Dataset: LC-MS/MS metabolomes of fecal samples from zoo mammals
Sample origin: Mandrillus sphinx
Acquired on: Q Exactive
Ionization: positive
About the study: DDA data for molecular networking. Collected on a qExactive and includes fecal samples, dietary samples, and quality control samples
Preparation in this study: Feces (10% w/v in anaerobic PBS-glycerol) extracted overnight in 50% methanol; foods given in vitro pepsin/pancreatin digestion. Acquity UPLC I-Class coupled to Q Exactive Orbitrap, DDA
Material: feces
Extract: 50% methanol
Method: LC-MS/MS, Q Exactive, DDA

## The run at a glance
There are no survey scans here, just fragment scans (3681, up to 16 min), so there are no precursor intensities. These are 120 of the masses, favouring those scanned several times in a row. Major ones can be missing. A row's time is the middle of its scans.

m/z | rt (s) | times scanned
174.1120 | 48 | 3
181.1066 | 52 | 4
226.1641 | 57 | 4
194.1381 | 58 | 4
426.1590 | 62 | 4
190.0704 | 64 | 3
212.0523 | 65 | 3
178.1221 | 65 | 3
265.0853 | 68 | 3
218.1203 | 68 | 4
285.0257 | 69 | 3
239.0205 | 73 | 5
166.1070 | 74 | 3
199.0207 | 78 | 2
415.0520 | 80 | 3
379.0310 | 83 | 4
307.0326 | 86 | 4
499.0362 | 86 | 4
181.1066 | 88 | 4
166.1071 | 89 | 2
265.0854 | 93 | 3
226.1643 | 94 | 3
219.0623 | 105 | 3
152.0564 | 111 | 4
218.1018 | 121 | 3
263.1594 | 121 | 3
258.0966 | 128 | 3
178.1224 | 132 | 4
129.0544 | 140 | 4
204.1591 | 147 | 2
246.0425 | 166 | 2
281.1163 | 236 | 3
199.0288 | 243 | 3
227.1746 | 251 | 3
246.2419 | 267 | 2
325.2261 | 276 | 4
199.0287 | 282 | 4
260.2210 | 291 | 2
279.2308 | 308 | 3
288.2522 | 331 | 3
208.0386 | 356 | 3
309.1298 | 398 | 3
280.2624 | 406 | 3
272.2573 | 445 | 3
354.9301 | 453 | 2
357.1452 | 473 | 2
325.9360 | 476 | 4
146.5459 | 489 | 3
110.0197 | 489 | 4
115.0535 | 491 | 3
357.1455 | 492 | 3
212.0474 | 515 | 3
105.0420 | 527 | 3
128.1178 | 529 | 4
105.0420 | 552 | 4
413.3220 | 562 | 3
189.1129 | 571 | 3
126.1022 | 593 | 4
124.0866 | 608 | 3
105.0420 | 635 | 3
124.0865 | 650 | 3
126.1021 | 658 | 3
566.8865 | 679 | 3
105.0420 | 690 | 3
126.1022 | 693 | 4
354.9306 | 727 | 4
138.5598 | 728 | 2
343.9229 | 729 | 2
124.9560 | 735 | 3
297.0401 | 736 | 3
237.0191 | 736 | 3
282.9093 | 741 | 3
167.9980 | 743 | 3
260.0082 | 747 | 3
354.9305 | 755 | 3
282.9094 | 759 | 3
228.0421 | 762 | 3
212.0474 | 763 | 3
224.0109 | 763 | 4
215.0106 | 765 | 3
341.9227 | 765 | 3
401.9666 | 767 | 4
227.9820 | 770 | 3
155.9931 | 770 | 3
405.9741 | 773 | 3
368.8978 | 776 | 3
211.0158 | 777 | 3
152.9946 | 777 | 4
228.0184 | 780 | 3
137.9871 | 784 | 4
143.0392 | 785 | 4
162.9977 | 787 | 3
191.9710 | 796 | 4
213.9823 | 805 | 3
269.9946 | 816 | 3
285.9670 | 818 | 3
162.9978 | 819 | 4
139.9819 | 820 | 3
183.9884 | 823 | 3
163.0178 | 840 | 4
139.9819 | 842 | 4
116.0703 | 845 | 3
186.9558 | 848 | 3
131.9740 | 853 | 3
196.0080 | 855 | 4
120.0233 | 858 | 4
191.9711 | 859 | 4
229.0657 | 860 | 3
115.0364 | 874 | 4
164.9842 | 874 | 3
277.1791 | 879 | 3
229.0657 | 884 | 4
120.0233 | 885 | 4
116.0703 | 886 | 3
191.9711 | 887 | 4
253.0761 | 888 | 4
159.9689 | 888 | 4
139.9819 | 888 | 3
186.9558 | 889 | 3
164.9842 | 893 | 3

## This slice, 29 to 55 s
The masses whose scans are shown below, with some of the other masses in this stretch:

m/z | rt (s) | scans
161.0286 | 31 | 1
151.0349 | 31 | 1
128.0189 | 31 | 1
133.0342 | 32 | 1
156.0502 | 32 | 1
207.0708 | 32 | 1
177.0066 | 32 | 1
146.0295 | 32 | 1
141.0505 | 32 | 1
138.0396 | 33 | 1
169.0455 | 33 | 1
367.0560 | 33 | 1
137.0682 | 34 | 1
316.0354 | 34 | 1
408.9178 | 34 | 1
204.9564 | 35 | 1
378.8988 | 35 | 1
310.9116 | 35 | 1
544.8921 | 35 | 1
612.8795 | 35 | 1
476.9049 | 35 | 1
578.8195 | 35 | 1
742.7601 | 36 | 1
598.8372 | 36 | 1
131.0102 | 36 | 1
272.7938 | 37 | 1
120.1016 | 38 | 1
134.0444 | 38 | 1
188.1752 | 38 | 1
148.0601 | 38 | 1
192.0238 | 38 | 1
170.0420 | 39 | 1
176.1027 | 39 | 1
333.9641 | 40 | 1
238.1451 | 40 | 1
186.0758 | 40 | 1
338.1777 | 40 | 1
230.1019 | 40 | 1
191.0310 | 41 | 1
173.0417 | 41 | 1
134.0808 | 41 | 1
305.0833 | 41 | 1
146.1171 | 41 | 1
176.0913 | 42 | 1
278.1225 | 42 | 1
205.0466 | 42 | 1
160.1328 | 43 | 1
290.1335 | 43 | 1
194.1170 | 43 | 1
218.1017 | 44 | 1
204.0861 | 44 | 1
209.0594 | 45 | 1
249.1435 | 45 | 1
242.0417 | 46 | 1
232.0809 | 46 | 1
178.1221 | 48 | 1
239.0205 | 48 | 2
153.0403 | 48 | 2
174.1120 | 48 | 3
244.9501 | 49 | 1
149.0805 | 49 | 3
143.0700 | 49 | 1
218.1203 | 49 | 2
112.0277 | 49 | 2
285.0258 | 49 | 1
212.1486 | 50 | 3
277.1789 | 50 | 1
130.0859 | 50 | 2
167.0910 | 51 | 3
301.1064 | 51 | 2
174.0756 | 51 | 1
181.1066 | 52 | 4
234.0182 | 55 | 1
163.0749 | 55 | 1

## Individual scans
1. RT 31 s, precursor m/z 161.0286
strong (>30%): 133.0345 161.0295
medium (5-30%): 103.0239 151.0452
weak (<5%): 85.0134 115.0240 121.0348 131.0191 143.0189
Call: Reads as magnesium adduct ion (MgC4H9O5+).

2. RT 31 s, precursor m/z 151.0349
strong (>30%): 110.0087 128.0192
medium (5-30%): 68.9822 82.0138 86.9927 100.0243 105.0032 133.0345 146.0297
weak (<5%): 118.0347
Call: Reads as magnesium adduct ion (MgC5H7N2O2+).

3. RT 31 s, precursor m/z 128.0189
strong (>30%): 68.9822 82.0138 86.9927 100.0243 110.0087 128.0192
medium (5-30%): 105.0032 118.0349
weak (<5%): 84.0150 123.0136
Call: Reads as magnesium adduct ion (MgC3H6NO3+).

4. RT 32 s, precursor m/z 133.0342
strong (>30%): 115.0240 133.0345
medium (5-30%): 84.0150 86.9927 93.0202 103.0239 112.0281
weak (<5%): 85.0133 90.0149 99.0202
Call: Reads as magnesium adduct ion (MgC3H9O4+).

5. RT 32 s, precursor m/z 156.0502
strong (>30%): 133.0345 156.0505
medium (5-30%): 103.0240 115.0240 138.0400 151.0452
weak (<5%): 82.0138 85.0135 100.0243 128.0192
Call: Reads as magnesium adduct ion (MgC5H10NO3+).

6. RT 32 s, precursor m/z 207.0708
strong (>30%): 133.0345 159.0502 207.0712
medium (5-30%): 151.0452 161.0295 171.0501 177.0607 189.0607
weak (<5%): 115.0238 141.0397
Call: Losses from the precursor: H2O to 189.0607, CH2O to 177.0607, 2 H2O to 171.0501, C2H6O to 161.0295.

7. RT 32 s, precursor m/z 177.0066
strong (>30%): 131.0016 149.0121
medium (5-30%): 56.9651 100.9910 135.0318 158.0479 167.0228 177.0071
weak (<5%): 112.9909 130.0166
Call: Reads as calcium adduct ion (CaC4H9O5+).

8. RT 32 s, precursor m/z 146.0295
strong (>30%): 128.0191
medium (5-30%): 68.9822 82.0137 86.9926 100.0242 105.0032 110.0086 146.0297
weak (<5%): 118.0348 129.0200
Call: Reads as magnesium adduct ion (MgC3H8NO4+).

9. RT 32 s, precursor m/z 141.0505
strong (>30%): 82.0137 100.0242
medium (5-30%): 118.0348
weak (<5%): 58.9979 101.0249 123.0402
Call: Reads as magnesium adduct ion (MgC4H9N2O2+).

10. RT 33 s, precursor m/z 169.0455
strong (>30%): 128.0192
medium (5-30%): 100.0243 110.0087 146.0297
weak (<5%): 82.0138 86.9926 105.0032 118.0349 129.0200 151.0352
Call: Reads as magnesium adduct ion (MgC5H9N2O3+).

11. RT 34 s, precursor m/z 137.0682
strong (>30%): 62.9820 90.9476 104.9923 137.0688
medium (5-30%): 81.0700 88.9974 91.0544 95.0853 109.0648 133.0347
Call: Not annotated.

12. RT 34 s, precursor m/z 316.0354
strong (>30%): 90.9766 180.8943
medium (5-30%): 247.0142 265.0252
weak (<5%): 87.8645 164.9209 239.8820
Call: Likely inorganic or metal-containing ion.

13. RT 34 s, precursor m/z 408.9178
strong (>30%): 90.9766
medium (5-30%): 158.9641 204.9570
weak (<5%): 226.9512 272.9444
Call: Likely inorganic or metal-containing ion.

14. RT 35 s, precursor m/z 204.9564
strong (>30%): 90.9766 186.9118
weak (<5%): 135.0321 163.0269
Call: Likely inorganic or metal-containing ion.

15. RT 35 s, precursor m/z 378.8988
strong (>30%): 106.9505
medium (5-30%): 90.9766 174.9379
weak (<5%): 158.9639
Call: Likely inorganic or metal-containing ion.

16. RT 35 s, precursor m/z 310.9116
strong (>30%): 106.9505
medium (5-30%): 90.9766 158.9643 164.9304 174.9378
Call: Likely inorganic or metal-containing ion.

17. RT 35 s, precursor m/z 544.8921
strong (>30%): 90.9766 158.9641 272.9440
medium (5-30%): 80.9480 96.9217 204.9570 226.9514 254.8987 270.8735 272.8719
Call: Likely inorganic or metal-containing ion.

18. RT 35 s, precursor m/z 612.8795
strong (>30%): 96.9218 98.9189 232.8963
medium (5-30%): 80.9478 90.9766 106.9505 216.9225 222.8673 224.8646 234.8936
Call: Likely inorganic or metal-containing ion.

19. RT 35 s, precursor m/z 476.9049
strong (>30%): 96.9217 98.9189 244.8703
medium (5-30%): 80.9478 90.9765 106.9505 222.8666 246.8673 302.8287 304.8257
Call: Likely inorganic or metal-containing ion.

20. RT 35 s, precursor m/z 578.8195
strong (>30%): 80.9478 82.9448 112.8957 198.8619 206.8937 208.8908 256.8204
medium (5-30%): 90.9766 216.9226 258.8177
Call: Likely inorganic or metal-containing ion.

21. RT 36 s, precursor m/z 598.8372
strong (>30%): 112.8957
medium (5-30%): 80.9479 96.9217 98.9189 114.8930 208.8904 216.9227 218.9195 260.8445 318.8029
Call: Likely inorganic or metal-containing ion.

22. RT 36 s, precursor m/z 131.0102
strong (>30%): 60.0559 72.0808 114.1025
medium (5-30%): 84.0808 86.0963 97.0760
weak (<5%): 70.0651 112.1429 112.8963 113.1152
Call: Not annotated.

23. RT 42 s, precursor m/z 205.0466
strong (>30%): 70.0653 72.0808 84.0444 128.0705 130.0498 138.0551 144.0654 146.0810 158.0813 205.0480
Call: By mass alone: 138.0551 C7H8NO2+, 130.0498 C5H8NO3+, 128.0705 C6H10NO2+, 84.0444 C4H6NO+, 72.0808 C4H10N+, 70.0653 C4H8N+.

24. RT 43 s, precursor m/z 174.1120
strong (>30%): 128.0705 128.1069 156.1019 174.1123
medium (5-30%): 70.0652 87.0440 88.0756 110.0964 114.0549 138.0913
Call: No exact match. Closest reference: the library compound, CC(C(O)O)N1CCCC1C(=O)O ([M+H]+ 190.1074), shifted by -15.9949 (-O). Formula C8H15NO3, [M+H]+. Treat the relationship as a lead only.
Peaks:
  174.1123 precursor
  156.1019 C8H14NO2+ loss of H2O
  138.0913 C8H12NO+ loss of 2 H2O
  128.1069 C7H14NO+ loss of CH2O2
  128.0705 C6H10NO2+ loss of C2H6O
  110.0964 C7H12N+ loss of CH2O2 + H2O
  70.0652 C4H8N+ loss of C4H8O3

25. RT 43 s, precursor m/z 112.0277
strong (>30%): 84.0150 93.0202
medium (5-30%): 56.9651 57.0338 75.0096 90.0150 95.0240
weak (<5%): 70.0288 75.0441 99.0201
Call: By mass alone: 95.0240 C4H3N2O+.

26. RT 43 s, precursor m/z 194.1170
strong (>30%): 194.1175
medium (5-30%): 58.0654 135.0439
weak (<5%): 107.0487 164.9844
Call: Tentatively (4-carboxyphenyl)methyl-trimethylazanium, C[N+](C)(C)Cc1ccc(C(=O)O)cc1 or a related isomer (C11H16NO2, [M]+).
Ranked candidates for C11H16NO2 [M]+:
  (4-carboxyphenyl)methyl-trimethylazanium, C[N+](C)(C)Cc1ccc(C(=O)O)cc1 (0.50)
  (3-carboxyphenyl)methyl-trimethylazanium, C[N+](C)(C)Cc1cccc(C(=O)O)c1 (0.06)
  something else (0.44)
Peaks:
  194.1175 precursor
  135.0439 C8H7O2+ loss of C3H9N
  58.0654 C3H8N+ loss of C8H8O2

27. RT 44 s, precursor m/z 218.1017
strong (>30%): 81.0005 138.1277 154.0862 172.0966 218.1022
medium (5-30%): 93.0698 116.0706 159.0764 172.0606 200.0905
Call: Likely formula C9H15NO5 ([M+H]+, ion C9H16NO5+). Class: Carboxylic acids and derivatives.
Ranked candidates for C9H15NO5 [M+H]+:
  CC(O)C(C(=O)O)N1CCCC1C(=O)O (in silico) (0.07)
  O=C(O)C(CCO)N1CCCC1C(=O)O (in silico) (0.04)
  something else (0.89)
Peaks:
  218.1022 precursor
  172.0966 C8H14NO3+ loss of CH2O2
  172.0606 C7H10NO4+ loss of C2H6O
  154.0862 C8H12NO2+ loss of CH2O2 + H2O
  116.0706 C5H10NO2+ loss of C4H6O3
  93.0698 C7H9+ loss of C2H7NO5

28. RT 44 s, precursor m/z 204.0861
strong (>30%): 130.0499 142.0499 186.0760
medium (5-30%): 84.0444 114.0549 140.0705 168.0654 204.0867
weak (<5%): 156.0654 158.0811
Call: Likely formula C8H13NO5 ([M+H]+, ion C8H14NO5+). Class: Carboxylic acids and derivatives.
Peaks:
  204.0867 precursor
  186.0760 C8H12NO4+ loss of H2O
  168.0654 C8H10NO3+ loss of 2 H2O
  142.0499 C6H8NO3+ loss of C2H6O2
  140.0705 C7H10NO2+ loss of CH2O2 + H2O
  130.0499 C5H8NO3+ loss of C3H6O2
  114.0549 C5H8NO2+ loss of C3H6O3
  84.0444 C4H6NO+ loss of C4H8O4

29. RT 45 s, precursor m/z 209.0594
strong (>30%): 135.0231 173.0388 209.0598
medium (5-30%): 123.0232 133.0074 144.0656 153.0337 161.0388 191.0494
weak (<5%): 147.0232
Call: Reads as calcium adduct ion (CaC8H13N2O2+). This scan alone may not settle the call.

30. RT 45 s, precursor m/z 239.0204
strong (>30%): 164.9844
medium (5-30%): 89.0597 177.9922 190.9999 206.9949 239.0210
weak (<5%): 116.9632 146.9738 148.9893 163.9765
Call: Reads as iron adduct ion (FeC6H15O6+).

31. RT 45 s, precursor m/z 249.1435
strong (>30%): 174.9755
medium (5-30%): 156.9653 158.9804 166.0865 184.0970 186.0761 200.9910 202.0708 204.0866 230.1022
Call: Tentative composition C10H21N2O5+. This ion alone may not settle the call. Some main peaks are unassigned, so the spectrum may be mixed.

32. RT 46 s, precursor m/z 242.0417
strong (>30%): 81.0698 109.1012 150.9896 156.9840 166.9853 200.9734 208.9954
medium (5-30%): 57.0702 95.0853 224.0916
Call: Elutes with scan 28, and together they fit one molecule, C8H13NO5, as [M+H]+ there and [M+K]+ here. The ion is then C8H13KNO5+.

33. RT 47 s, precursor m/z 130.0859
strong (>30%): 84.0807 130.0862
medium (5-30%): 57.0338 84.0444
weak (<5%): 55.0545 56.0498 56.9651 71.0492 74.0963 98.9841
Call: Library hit: Pipecolic acid; C6H11NO2; [M+H]+; O=C(O)C1CCCCN1.
Peaks:
  130.0862 precursor
  84.0807 C5H10N+ tetrahydropyridinium (piperidine type)
  84.0444 C4H6NO+ loss of C2H6O
  74.0963 C4H12N+ loss of C2O2
  56.0498 C3H6N+ loss of C3H6O2

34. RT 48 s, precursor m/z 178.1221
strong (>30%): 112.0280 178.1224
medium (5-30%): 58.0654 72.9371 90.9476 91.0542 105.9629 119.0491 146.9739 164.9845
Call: Tentative composition C11H16NO+.

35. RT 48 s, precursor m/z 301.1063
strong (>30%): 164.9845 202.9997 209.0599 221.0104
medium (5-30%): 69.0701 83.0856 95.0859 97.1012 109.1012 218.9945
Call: By mass alone: 109.1012 C8H13+, 97.1012 C7H13+, 95.0859 C7H11+, 83.0856 C6H11+, 69.0701 C5H9+.

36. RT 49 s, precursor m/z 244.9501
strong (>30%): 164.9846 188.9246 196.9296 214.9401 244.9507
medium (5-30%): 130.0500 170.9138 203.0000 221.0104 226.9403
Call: Likely inorganic or metal-containing ion.

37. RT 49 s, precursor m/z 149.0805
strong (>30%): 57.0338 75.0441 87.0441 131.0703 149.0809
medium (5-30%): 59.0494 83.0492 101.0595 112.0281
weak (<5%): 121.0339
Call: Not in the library, but it fragments like Ethylene glycol diglycidyl ether (C(COCC1CO1)OCC1CO1) offset by -26.0157 = -C2H2. That gives C6H12O4 ([M+H]+). The scaffold is a hypothesis.
Peaks:
  149.0809 precursor
  131.0703 C6H11O3+ loss of H2O
  101.0595 C5H9O2+ loss of CH4O2
  87.0441 C4H7O2+ loss of C2H6O2
  83.0492 C5H7O+
  75.0441 C3H7O2+ loss of C3H6O2
  59.0494 C3H7O+ loss of C3H6O3
  57.0338 C3H5O+ loss of C3H8O3

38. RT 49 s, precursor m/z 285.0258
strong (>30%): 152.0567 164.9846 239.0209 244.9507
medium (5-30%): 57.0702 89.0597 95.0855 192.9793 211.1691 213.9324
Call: Reads as iron adduct ion (FeC7H17O8+). This scan alone may not settle the call.

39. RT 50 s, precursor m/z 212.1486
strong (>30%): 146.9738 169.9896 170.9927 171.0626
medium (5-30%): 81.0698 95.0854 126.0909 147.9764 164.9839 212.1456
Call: Tentative composition C8H22NO5+. This ion alone may not settle the call. Some main peaks are unassigned, so the spectrum may be mixed.

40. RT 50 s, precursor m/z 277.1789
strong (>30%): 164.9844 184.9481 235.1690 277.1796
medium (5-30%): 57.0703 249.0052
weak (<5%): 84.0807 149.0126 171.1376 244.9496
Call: Tentative composition C17H25O3+.
Ranked candidates for C17H24O3 [M+H]+:
  (2,6-ditert-butyl-4-formylphenyl) acetate, CC(=O)Oc1c(C(C)(C)C)cc(C=O)cc1C(C)(C)C (0.13)
  (2,4-ditert-butyl-6-formylphenyl) acetate, CC(=O)Oc1c(C=O)cc(C(C)(C)C)cc1C(C)(C)C (0.05)
  something else (0.82)
Peaks:
  277.1796 precursor
  235.1690 C15H23O2+ loss of C2H2O
  57.0703 C4H9+

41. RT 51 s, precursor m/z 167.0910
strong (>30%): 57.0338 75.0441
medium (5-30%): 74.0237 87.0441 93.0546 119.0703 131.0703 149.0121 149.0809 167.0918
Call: [M+H]+ of C6H14O5, probably Diglycerol, OCC(O)COCC(O)CO. Class: Glycerolipids.
Ranked candidates for C6H14O5 [M+H]+:
  Diglycerol, OCC(O)COCC(O)CO (0.75)
  something else (0.25)
Peaks:
  167.0918 precursor
  149.0809 C6H13O4+ loss of H2O
  131.0703 C6H11O3+ loss of 2 H2O
  119.0703 C5H11O3+ loss of CH4O2
  93.0546 C3H9O3+ loss of C3H6O2
  87.0441 C4H7O2+
  75.0441 C3H7O2+ loss of C3H8O3
  57.0338 C3H5O+

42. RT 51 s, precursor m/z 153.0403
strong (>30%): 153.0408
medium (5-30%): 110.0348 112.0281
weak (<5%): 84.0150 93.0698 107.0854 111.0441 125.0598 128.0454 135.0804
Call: Likely formula C5H4N4O2 ([M+H]+, ion C5H5N4O2+).

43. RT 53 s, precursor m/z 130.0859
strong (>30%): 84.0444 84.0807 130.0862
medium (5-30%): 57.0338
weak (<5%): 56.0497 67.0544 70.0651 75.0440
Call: [M+H]+ of C6H11NO2; best candidate, uncertain: Pipecolic acid, O=C(O)C1CCCCN1. Class: Carboxylic acids and derivatives.
Ranked candidates for C6H11NO2 [M+H]+:
  Pipecolic acid, O=C(O)C1CCCCN1 (0.70)
  something else (0.30)
Peaks:
  130.0862 precursor
  84.0807 C5H10N+ loss of CH2O2
  84.0444 C4H6NO+ loss of C2H6O
  57.0338 C3H5O+ loss of C3H7NO

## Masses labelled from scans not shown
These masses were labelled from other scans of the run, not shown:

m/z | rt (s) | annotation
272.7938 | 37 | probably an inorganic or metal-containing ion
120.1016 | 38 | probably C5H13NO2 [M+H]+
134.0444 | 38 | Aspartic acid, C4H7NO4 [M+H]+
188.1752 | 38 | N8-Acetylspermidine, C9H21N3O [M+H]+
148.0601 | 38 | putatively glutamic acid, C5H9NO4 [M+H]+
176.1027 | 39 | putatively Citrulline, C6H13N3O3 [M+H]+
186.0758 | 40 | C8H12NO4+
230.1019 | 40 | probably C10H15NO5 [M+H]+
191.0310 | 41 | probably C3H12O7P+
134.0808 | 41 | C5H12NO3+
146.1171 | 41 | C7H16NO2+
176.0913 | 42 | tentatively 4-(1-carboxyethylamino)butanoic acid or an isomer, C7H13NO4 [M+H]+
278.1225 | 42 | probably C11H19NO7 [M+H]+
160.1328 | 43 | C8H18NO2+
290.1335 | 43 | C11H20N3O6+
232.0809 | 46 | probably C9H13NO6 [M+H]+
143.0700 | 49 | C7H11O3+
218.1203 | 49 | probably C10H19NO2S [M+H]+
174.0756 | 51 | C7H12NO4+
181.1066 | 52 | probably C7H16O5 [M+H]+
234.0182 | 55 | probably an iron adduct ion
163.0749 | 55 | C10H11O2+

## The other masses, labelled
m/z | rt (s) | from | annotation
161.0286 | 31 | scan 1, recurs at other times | probably a magnesium adduct ion (perhaps background, or a peak's tail)
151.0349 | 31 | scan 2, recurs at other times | probably a magnesium adduct ion (perhaps background, or a peak's tail)
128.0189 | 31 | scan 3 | probably a magnesium adduct ion
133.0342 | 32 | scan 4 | probably a magnesium adduct ion
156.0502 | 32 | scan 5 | probably a magnesium adduct ion
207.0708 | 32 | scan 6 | unknown
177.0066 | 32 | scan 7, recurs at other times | probably a calcium adduct ion (perhaps background, or a peak's tail)
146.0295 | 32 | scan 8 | probably a magnesium adduct ion
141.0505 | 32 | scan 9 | probably a magnesium adduct ion
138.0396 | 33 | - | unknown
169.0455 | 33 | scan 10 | probably a magnesium adduct ion
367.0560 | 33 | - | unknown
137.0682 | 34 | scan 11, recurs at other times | unknown (perhaps background, or a peak's tail)
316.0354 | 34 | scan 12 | probably an inorganic or metal-containing ion
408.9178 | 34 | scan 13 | probably an inorganic or metal-containing ion
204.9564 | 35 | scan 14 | probably an inorganic or metal-containing ion
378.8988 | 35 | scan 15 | probably an inorganic or metal-containing ion
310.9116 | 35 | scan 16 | probably an inorganic or metal-containing ion
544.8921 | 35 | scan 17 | probably an inorganic or metal-containing ion
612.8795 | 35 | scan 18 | probably an inorganic or metal-containing ion
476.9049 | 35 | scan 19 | probably an inorganic or metal-containing ion
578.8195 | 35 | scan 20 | probably an inorganic or metal-containing ion
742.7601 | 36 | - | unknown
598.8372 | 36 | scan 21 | probably an inorganic or metal-containing ion
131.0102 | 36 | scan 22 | unknown
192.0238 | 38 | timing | probably [M+2Na-H]+ of the molecule that gives 148.0601 (putatively glutamic acid)
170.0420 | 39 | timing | probably [M+Na]+ of the molecule that gives 148.0601 (putatively glutamic acid)
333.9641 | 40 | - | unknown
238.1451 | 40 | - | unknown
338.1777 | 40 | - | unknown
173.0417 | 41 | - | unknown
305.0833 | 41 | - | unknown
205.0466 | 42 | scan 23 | unknown
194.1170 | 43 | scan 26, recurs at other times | tentatively (4-carboxyphenyl)methyl-trimethylazanium or an isomer, C11H16NO2 [M]+, usually a lab contaminant (perhaps background, or a peak's tail)
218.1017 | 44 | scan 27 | probably C9H15NO5 [M+H]+
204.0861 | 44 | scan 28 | probably C8H13NO5 [M+H]+
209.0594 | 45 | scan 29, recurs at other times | probably a calcium adduct ion (perhaps background, or a peak's tail)
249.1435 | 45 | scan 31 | tentatively C10H21N2O5+ (the spectrum may be mixed)
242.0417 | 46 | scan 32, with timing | probably [M+K]+ of the molecule that gives 204.0861 (C8H13NO5)
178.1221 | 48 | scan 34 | tentatively C11H16NO+
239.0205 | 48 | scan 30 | probably an iron adduct ion
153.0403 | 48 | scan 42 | probably C5H4N4O2 [M+H]+
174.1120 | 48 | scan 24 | probably C8H15NO3 [M+H]+
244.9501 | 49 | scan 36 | probably an inorganic or metal-containing ion
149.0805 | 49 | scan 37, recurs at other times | probably C6H12O4 [M+H]+ (perhaps background, or a peak's tail)
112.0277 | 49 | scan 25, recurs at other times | unknown (perhaps background, or a peak's tail)
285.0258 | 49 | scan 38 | probably an iron adduct ion
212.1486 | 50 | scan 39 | tentatively C8H22NO5+ (the spectrum may be mixed)
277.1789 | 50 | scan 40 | tentatively C17H25O3+
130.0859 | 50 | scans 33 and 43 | putatively Pipecolic acid, C6H11NO2 [M+H]+
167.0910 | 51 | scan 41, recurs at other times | likely Diglycerol, C6H14O5 [M+H]+ (perhaps background, or a peak's tail)
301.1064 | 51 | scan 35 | unknown

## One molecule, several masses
- At 38 s, 3 masses probably come from one molecule, putatively glutamic acid (C5H9NO4): 148.0601 [M+H]+, 170.0420 [M+Na]+ and 192.0238 [M+2Na-H]+.
- At 44 s, 2 masses probably come from one molecule, C8H13NO5: 204.0861 [M+H]+ and 242.0417 [M+K]+.